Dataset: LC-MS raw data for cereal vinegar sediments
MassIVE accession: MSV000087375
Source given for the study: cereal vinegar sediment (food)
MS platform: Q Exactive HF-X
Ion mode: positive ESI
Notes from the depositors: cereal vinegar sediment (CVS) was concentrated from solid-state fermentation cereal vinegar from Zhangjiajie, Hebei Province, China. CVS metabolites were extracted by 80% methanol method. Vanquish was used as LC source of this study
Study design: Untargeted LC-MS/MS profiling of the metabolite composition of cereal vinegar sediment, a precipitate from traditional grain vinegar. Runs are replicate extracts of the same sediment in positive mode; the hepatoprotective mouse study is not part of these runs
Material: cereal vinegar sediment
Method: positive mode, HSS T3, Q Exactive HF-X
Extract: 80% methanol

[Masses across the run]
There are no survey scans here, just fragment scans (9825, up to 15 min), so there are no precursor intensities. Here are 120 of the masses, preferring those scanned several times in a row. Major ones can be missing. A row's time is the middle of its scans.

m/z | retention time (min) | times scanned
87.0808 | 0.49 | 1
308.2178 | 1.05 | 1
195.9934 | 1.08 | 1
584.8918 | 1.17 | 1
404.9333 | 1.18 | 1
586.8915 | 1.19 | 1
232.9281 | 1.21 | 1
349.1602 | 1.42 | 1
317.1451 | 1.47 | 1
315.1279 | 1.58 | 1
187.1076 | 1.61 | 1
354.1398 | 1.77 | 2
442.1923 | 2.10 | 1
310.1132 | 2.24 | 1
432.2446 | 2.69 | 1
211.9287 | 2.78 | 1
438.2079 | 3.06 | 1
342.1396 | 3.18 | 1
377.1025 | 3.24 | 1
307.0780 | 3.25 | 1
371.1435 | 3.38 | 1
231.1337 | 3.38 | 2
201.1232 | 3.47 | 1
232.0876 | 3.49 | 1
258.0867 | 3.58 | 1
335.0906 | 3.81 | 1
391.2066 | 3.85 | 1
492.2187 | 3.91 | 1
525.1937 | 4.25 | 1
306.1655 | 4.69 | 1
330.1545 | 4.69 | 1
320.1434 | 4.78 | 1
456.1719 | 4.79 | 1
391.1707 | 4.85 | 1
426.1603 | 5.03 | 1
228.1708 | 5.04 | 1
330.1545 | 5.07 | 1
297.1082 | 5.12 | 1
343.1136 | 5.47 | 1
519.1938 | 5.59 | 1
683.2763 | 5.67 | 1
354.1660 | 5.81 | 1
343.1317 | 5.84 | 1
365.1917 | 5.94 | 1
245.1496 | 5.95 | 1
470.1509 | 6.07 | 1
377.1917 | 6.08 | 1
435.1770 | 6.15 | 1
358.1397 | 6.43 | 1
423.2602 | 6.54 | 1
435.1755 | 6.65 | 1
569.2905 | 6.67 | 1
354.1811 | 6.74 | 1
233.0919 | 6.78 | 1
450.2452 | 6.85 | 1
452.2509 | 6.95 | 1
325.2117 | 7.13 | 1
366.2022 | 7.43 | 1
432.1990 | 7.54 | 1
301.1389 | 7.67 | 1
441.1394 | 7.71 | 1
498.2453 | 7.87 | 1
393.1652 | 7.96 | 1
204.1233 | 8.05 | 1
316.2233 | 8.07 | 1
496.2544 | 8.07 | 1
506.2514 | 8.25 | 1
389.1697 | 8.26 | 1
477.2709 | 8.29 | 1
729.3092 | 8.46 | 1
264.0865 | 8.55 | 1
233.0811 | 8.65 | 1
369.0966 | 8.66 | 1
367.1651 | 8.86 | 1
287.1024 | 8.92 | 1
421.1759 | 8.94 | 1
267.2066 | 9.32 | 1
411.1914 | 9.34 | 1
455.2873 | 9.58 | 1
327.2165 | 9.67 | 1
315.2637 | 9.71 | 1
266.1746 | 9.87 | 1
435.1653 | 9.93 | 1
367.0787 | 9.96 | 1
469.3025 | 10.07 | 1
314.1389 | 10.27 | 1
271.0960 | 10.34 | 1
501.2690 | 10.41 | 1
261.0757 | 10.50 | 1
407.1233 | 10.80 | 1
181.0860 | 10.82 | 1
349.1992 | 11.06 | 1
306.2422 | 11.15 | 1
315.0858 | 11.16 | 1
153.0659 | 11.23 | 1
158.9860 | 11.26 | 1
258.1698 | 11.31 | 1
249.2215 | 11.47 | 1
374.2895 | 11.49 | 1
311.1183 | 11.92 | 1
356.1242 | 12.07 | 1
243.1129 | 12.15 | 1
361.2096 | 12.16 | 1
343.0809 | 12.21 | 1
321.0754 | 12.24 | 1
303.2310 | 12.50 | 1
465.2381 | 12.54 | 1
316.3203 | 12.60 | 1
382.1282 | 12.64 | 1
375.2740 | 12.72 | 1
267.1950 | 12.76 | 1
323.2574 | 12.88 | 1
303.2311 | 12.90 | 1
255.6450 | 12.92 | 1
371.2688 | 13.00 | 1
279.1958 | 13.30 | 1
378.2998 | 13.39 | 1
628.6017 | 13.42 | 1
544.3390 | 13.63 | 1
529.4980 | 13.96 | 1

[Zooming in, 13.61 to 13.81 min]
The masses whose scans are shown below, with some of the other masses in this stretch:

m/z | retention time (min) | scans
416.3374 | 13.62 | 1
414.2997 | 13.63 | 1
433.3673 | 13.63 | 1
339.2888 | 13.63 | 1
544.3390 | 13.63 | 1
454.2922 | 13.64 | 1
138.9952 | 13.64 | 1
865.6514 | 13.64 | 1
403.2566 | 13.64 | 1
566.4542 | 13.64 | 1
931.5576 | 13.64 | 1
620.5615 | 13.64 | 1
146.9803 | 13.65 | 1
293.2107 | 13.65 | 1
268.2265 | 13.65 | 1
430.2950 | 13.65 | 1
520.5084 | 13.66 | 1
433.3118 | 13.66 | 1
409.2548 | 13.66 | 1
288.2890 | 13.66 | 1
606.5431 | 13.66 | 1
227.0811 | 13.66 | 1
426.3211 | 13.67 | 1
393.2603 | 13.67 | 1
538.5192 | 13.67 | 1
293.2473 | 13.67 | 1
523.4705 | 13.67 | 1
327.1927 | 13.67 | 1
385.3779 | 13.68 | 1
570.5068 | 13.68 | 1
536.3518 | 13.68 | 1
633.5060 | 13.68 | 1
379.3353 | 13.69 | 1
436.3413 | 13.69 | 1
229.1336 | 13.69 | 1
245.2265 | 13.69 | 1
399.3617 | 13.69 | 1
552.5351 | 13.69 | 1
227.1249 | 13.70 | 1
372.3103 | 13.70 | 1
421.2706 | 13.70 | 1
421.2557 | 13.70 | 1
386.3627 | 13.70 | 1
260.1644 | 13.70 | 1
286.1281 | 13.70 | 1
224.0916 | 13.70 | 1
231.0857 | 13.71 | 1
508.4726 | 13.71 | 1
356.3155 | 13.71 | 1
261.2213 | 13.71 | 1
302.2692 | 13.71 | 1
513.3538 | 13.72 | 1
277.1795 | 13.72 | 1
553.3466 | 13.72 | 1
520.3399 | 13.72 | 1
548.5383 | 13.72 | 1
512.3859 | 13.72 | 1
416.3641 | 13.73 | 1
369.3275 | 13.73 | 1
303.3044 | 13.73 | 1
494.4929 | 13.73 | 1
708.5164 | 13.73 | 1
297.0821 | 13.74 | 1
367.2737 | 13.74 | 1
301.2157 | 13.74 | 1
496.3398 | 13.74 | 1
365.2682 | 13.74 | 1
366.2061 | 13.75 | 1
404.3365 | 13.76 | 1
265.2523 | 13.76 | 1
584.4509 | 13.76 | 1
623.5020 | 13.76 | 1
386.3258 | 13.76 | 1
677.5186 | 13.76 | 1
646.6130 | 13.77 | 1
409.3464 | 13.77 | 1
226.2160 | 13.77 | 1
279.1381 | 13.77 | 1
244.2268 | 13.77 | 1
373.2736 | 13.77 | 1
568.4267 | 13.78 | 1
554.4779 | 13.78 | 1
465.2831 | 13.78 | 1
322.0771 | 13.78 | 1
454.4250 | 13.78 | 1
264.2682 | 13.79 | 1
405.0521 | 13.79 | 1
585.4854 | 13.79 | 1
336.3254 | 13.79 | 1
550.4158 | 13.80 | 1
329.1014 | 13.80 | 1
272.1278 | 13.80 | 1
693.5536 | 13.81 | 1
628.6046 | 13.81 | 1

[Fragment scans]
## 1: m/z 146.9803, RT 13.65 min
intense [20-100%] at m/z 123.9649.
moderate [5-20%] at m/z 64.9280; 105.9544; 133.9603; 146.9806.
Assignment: Likely magnesium adduct ion: MgC2H4N2O2Cl+.

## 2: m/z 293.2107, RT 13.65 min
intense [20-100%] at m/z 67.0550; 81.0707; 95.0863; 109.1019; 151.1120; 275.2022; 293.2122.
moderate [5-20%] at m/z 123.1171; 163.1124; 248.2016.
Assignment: The ion is C18H29O3+.

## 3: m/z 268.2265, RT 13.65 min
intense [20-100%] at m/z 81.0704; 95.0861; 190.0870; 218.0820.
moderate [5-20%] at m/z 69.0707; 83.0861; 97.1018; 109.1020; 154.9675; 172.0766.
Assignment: Fragments: 109.1020 C8H13+, 97.1018 C7H13+, 95.0861 C7H11+, 83.0861 C6H11+, 81.0704 C6H9+, 69.0707 C5H9+. Best ion formula, uncertain: C16H30NO2+.

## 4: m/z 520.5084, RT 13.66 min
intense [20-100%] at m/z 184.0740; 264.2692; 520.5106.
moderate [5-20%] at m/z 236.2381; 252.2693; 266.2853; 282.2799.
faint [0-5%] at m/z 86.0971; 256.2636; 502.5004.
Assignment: Level 4: C34H66NO2+.

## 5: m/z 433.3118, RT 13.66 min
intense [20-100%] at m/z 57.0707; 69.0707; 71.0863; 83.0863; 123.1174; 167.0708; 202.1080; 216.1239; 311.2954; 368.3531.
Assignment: Small ions: 123.1174 C9H15+, 83.0863 C6H11+, 71.0863 C5H11+, 69.0707 C5H9+, 57.0707 C4H9+.

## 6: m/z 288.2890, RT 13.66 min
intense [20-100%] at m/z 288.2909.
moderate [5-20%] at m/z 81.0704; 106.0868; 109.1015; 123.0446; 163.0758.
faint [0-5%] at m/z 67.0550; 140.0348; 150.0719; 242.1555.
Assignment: Small ions: 106.0868 C4H12NO2+, 81.0704 C6H9+, 67.0550 C5H7+.

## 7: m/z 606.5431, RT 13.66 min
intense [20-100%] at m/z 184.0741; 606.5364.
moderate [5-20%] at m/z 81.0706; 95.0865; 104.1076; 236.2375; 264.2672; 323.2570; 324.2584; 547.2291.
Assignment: Small ions: 104.1076 C5H14NO+, 95.0865 C7H11+, 81.0706 C6H9+.

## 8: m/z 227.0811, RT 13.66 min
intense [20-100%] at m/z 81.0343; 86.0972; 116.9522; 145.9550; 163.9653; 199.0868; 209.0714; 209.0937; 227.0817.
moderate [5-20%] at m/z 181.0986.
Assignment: Mass differences fit H2O to 209.0714, CO to 199.0868. Small ions: 86.0972 C5H12N+, 81.0343 C5H5O+.

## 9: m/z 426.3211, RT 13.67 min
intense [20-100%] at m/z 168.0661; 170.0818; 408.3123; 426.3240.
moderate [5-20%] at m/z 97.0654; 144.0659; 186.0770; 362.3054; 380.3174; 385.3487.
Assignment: The ion is C24H44NO5+.

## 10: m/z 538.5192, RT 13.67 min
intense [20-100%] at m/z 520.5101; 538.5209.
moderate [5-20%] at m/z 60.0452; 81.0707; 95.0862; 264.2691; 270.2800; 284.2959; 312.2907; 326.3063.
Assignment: Fragment formulas: 520.5101 C34H66NO2+, 326.3063 C20H40NO2+, 312.2907 C19H38NO2+. ceramide; Cer 18:1;O2/16:0; C34H67NO3; [M+H]+.

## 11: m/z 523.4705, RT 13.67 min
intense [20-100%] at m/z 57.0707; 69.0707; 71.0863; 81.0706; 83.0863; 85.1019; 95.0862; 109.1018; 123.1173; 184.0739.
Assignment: Small ions: 109.1018 C8H13+, 95.0862 C7H11+, 81.0706 C6H9+, 71.0863 C5H11+, 57.0707 C4H9+.

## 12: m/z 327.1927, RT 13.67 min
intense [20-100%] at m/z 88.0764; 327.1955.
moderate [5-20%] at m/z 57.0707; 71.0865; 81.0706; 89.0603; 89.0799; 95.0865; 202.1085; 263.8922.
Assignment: The ion is C19H28NaO3+. This ion alone may not settle the call.

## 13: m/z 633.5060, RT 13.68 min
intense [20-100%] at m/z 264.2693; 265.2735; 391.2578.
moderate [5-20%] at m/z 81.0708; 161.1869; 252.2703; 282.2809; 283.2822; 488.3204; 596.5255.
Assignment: Small ions: 81.0708 C6H9+.

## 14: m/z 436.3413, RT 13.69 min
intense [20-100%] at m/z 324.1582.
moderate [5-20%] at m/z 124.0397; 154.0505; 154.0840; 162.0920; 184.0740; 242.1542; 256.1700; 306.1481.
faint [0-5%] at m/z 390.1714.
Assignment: Small ions: 154.0505 C7H8NO3+, 124.0397 C6H6NO2+.

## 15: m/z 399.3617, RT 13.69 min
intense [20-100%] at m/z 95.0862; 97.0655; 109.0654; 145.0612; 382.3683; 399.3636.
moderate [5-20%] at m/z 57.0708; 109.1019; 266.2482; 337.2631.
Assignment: Fragment formulas: 109.1019 C8H13+, 109.0654 C7H9O+, 97.0655 C6H9O+, 95.0862 C7H11+. The ion is C28H47O+. Class: Steroids and steroid derivatives.
Possible structures for C28H46O [M+H]+ (probability):
- CCC(C)CCCC(C)C1CCC2C3CCC4=CC(=O)CCC4(C)C3CCC12C: 0.18
- Brassicasterol, CC(C)C(C)C=CC(C)C1CCC2C3CC=C4CC(O)CCC4(C)C3CCC12C: 0.05
- campest-4-en-3-one, CC(C)C(C)CCC(C)C1CCC2C3CCC4=CC(=O)CCC4(C)C3CCC12C: 0.04
- something else: 0.73

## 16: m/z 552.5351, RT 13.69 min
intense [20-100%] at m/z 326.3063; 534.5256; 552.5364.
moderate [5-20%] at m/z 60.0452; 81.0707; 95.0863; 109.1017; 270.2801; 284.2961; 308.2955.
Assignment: The ion is C35H70NO3+.

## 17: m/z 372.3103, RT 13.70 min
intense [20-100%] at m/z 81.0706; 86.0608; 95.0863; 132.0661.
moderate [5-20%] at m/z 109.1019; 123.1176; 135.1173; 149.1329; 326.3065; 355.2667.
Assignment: Fragment formulas: 135.1173 C10H15+, 132.0661 C5H10NO3+, 109.1019 C8H13+, 95.0863 C7H11+, 86.0608 C4H8NO+, 81.0706 C6H9+. The ion is C21H42NO4+. Class: Carboxylic acids and derivatives.

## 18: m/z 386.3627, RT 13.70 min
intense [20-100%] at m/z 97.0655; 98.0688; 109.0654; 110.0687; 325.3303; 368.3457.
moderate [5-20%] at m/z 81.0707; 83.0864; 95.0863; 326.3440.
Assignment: Mass differences fit C2H4O2 to 326.3440. Small ions: 109.0654 C7H9O+, 97.0655 C6H9O+, 95.0863 C7H11+, 83.0864 C6H11+, 81.0707 C6H9+.

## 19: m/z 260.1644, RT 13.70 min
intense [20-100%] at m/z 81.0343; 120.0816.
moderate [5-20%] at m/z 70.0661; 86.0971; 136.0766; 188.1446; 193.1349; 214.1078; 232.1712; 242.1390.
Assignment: Fragment formulas: 232.1712 C15H22NO+, 136.0766 C8H10NO+, 120.0816 C8H10N+, 86.0971 C5H12N+, 81.0343 C5H5O+, 70.0661 C4H8N+. The ion is C16H22NO2+.
Possible structures for C16H21NO2 [M+H]+ (probability):
- N-(furan-2-ylmethyl)adamantane-1-carboxamide, O=C(NCc1ccco1)C12CC3CC(CC(C3)C1)C2: 0.17
- C=C1C2(C(=O)NCc3ccco3)CCC(C2)C1(C)C: 0.04
- something else: 0.79

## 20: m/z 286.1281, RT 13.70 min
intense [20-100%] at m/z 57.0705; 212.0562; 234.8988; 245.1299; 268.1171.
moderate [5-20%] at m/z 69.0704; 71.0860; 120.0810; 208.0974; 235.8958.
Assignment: Small ions: 120.0810 C8H10N+, 71.0860 C5H11+, 69.0704 C5H9+, 57.0705 C4H9+.

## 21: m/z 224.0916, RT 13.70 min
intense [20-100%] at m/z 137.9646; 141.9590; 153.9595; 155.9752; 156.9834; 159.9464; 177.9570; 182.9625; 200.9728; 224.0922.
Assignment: Best ion formula, uncertain: C11H14NO4+. Some main peaks are unassigned, so the spectrum may be mixed.

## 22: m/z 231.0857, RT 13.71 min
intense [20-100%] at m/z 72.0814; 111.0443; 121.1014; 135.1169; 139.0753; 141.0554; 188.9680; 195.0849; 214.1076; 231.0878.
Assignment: Small ions: 141.0554 C7H9O3+, 111.0443 C6H7O2+, 72.0814 C4H10N+.

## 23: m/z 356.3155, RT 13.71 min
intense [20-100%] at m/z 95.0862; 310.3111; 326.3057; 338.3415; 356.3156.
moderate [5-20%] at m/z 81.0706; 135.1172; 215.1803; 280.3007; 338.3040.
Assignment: Fragment formulas: 326.3057 C20H40NO2+, 310.3111 C20H40NO+, 95.0862 C7H11+, 81.0706 C6H9+. Ion C21H42NO3+, likely [M+H]+ of C21H41NO3; structure open.

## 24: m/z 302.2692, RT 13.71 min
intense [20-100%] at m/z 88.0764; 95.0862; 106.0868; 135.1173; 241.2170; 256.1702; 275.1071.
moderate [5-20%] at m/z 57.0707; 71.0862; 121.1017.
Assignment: The ion is C17H36NO3+.

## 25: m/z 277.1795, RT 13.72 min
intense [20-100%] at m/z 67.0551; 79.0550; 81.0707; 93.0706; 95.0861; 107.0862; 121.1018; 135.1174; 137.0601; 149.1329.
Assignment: The ion is C17H25O3+.

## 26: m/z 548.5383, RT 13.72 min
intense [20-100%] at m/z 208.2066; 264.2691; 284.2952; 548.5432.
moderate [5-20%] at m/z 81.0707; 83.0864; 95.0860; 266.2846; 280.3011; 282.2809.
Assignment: Best ion formula, uncertain: C36H70NO2+. This ion alone may not settle the call.

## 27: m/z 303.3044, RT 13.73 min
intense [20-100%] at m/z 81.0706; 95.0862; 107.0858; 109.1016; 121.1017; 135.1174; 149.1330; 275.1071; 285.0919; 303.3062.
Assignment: The ion is C22H39+. May be an in-source fragment.

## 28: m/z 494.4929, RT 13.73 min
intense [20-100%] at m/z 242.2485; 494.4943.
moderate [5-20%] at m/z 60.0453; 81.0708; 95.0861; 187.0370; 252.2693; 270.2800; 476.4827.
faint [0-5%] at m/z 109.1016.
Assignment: [M+H-H2O]+ of Cer 32:0;O2, C32H65NO3.

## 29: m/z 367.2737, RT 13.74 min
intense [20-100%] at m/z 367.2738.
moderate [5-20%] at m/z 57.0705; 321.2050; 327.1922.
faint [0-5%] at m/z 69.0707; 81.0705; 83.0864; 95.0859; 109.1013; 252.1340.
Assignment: Small ions: 109.1013 C8H13+, 95.0859 C7H11+, 83.0864 C6H11+, 81.0705 C6H9+, 57.0705 C4H9+.

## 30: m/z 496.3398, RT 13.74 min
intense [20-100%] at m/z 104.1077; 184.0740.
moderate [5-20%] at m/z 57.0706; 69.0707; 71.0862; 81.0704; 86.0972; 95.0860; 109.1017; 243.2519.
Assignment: lysophosphatidylcholine; LPC 16:0; C24H50NO7P; [M+H]+.

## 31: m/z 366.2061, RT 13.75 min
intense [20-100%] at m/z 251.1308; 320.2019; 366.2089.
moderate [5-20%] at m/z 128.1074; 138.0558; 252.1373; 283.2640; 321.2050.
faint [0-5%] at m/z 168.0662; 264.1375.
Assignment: Ion C23H28NO3+, likely [M+H]+ of C23H27NO3; structure open.

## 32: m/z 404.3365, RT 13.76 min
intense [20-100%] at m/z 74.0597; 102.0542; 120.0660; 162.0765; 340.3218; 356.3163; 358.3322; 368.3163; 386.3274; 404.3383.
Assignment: Assigned ions: 386.3274 C22H44NO4+, 162.0765 C6H12NO4+. Ion C22H46NO5+, likely [M+H]+ of C22H45NO5; structure open.

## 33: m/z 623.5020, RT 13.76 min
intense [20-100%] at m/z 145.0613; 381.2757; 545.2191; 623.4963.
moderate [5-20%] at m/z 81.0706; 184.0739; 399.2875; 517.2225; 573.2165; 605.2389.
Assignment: Small ions: 145.0613 C5H9N2O3+, 81.0706 C6H9+.

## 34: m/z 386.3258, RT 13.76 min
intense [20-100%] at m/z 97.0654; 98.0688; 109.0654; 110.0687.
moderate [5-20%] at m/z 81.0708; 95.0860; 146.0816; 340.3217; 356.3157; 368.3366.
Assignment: Assigned ions: 340.3217 C21H42NO2+, 146.0816 C6H12NO3+, 109.0654 C7H9O+, 97.0654 C6H9O+. The ion is C22H44NO4+.

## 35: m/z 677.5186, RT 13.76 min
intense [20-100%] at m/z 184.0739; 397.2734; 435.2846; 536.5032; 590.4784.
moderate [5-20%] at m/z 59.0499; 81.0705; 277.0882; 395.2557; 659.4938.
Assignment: Mass differences fit C2H8NO4P to 536.5032. Small ions: 81.0705 C6H9+, 59.0499 C3H7O+.

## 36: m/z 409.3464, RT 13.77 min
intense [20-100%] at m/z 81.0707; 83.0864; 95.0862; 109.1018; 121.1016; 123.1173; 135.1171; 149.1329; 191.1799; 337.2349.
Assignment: The ion is C29H45O+. Class: Steroids and steroid derivatives.

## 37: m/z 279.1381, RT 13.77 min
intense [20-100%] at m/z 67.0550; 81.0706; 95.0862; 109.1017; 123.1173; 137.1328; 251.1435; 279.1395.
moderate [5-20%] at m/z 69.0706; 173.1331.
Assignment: Best ion formula, uncertain: C19H19O2+. The call may need more than this one scan.
Possible structures for C19H18O2 [M+H]+ (probability):
- Oc1ccc2cc1-c1cc(ccc1O)CCC=CC=CC2: 0.16
- something else: 0.84

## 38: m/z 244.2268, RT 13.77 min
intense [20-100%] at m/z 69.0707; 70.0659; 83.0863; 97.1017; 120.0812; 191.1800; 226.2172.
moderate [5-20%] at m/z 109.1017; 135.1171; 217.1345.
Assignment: Fragment formulas: 191.1800 C14H23+, 83.0863 C6H11+, 69.0707 C5H9+. The ion is C14H30NO2+.

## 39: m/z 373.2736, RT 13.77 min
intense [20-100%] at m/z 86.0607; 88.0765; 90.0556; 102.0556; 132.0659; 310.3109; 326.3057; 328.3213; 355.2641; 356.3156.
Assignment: Best ion formula, uncertain: C24H37O3+. Some main peaks are unassigned, so the spectrum may be mixed.

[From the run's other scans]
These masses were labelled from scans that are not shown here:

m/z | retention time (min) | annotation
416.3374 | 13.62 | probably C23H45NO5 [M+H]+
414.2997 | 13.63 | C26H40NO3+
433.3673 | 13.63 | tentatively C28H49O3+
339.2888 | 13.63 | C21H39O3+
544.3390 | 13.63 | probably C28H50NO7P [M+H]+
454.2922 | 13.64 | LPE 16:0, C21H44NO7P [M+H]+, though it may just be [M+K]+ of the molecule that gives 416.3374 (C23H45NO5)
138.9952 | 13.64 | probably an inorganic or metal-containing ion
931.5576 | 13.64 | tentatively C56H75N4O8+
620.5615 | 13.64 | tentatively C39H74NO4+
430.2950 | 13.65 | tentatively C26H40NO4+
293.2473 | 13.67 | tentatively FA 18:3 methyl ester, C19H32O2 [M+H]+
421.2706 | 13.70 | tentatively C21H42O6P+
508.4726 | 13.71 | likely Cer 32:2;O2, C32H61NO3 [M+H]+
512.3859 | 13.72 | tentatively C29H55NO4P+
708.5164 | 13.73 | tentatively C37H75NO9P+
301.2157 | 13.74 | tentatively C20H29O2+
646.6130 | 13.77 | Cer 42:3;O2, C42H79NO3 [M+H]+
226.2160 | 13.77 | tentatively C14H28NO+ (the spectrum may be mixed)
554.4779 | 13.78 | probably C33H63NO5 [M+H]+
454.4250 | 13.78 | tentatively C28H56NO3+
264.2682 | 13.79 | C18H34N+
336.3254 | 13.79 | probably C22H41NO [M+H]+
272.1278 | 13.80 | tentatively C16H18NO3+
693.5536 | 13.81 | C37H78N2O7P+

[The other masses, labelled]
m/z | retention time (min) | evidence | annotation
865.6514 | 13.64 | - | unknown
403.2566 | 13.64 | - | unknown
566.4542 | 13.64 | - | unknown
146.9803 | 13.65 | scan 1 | probably a magnesium adduct ion
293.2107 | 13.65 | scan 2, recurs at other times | C18H29O3+ (perhaps background, or a peak's tail)
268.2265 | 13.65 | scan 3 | tentatively C16H30NO2+
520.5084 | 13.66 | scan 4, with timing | probably [M+H-H2O]+ of the molecule that gives 538.5192 (Cer 18:1;O2/16:0)
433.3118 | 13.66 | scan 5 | unknown
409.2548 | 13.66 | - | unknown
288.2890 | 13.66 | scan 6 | unknown
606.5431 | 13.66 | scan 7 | unknown
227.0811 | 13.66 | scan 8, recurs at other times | unknown (perhaps background, or a peak's tail)
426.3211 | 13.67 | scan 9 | C24H44NO5+
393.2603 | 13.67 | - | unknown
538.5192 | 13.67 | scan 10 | Cer 18:1;O2/16:0, C34H67NO3 [M+H]+
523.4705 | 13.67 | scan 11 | unknown
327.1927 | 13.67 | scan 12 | probably C19H28NaO3+
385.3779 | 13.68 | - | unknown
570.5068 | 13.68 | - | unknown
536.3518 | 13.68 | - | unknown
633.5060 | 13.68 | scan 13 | unknown
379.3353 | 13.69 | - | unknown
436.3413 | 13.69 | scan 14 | unknown
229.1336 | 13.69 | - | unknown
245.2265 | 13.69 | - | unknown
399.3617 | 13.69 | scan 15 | C28H47O+
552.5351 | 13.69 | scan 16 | C35H70NO3+
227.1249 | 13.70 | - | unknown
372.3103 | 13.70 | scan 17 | C21H42NO4+
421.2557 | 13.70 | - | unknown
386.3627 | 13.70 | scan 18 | unknown
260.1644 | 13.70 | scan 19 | C16H22NO2+
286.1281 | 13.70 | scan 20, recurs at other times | unknown (perhaps background, or a peak's tail)
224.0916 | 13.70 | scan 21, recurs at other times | tentatively C11H14NO4+ (the spectrum may be mixed) (perhaps background, or a peak's tail)
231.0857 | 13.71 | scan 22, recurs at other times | unknown (perhaps background, or a peak's tail)
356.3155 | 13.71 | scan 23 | probably C21H41NO3 [M+H]+
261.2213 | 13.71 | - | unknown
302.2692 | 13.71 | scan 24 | C17H36NO3+
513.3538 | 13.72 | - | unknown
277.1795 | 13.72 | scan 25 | C17H25O3+
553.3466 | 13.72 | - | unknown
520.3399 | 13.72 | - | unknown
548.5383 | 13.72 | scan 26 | tentatively C36H70NO2+
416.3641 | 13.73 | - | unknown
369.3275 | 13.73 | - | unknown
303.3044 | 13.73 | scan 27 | C22H39+
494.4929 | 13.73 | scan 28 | Cer 32:0;O2, C32H65NO3 [M+H-H2O]+
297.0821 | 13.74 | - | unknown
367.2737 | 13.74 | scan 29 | unknown
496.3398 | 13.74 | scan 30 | LPC 16:0, C24H50NO7P [M+H]+
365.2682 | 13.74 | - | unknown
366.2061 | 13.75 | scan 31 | probably C23H27NO3 [M+H]+
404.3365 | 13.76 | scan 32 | probably C22H45NO5 [M+H]+
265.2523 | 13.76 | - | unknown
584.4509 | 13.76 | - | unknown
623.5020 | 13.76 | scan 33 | unknown
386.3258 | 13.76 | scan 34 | C22H44NO4+
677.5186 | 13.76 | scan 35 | unknown
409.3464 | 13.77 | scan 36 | C29H45O+
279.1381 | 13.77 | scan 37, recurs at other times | tentatively C19H19O2+ (perhaps background, or a peak's tail)
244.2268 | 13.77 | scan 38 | C14H30NO2+
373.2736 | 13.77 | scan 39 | tentatively C24H37O3+ (the spectrum may be mixed)
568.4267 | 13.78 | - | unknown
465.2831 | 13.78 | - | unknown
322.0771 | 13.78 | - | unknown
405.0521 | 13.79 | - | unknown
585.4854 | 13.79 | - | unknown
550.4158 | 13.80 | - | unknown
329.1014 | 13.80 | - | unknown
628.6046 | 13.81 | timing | probably [M+H-H2O]+ of the molecule that gives 646.6130 (Cer 42:3;O2)

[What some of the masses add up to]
- At 13.67 min, 2 masses probably come from one molecule, Cer 18:1;O2/16:0 (C34H67NO3): 538.5192 [M+H]+ and 520.5084 [M+H-H2O]+.
- At 13.77 min, 2 masses probably come from one molecule, Cer 42:3;O2 (C42H79NO3): 646.6130 [M+H]+ and 628.6046 [M+H-H2O]+.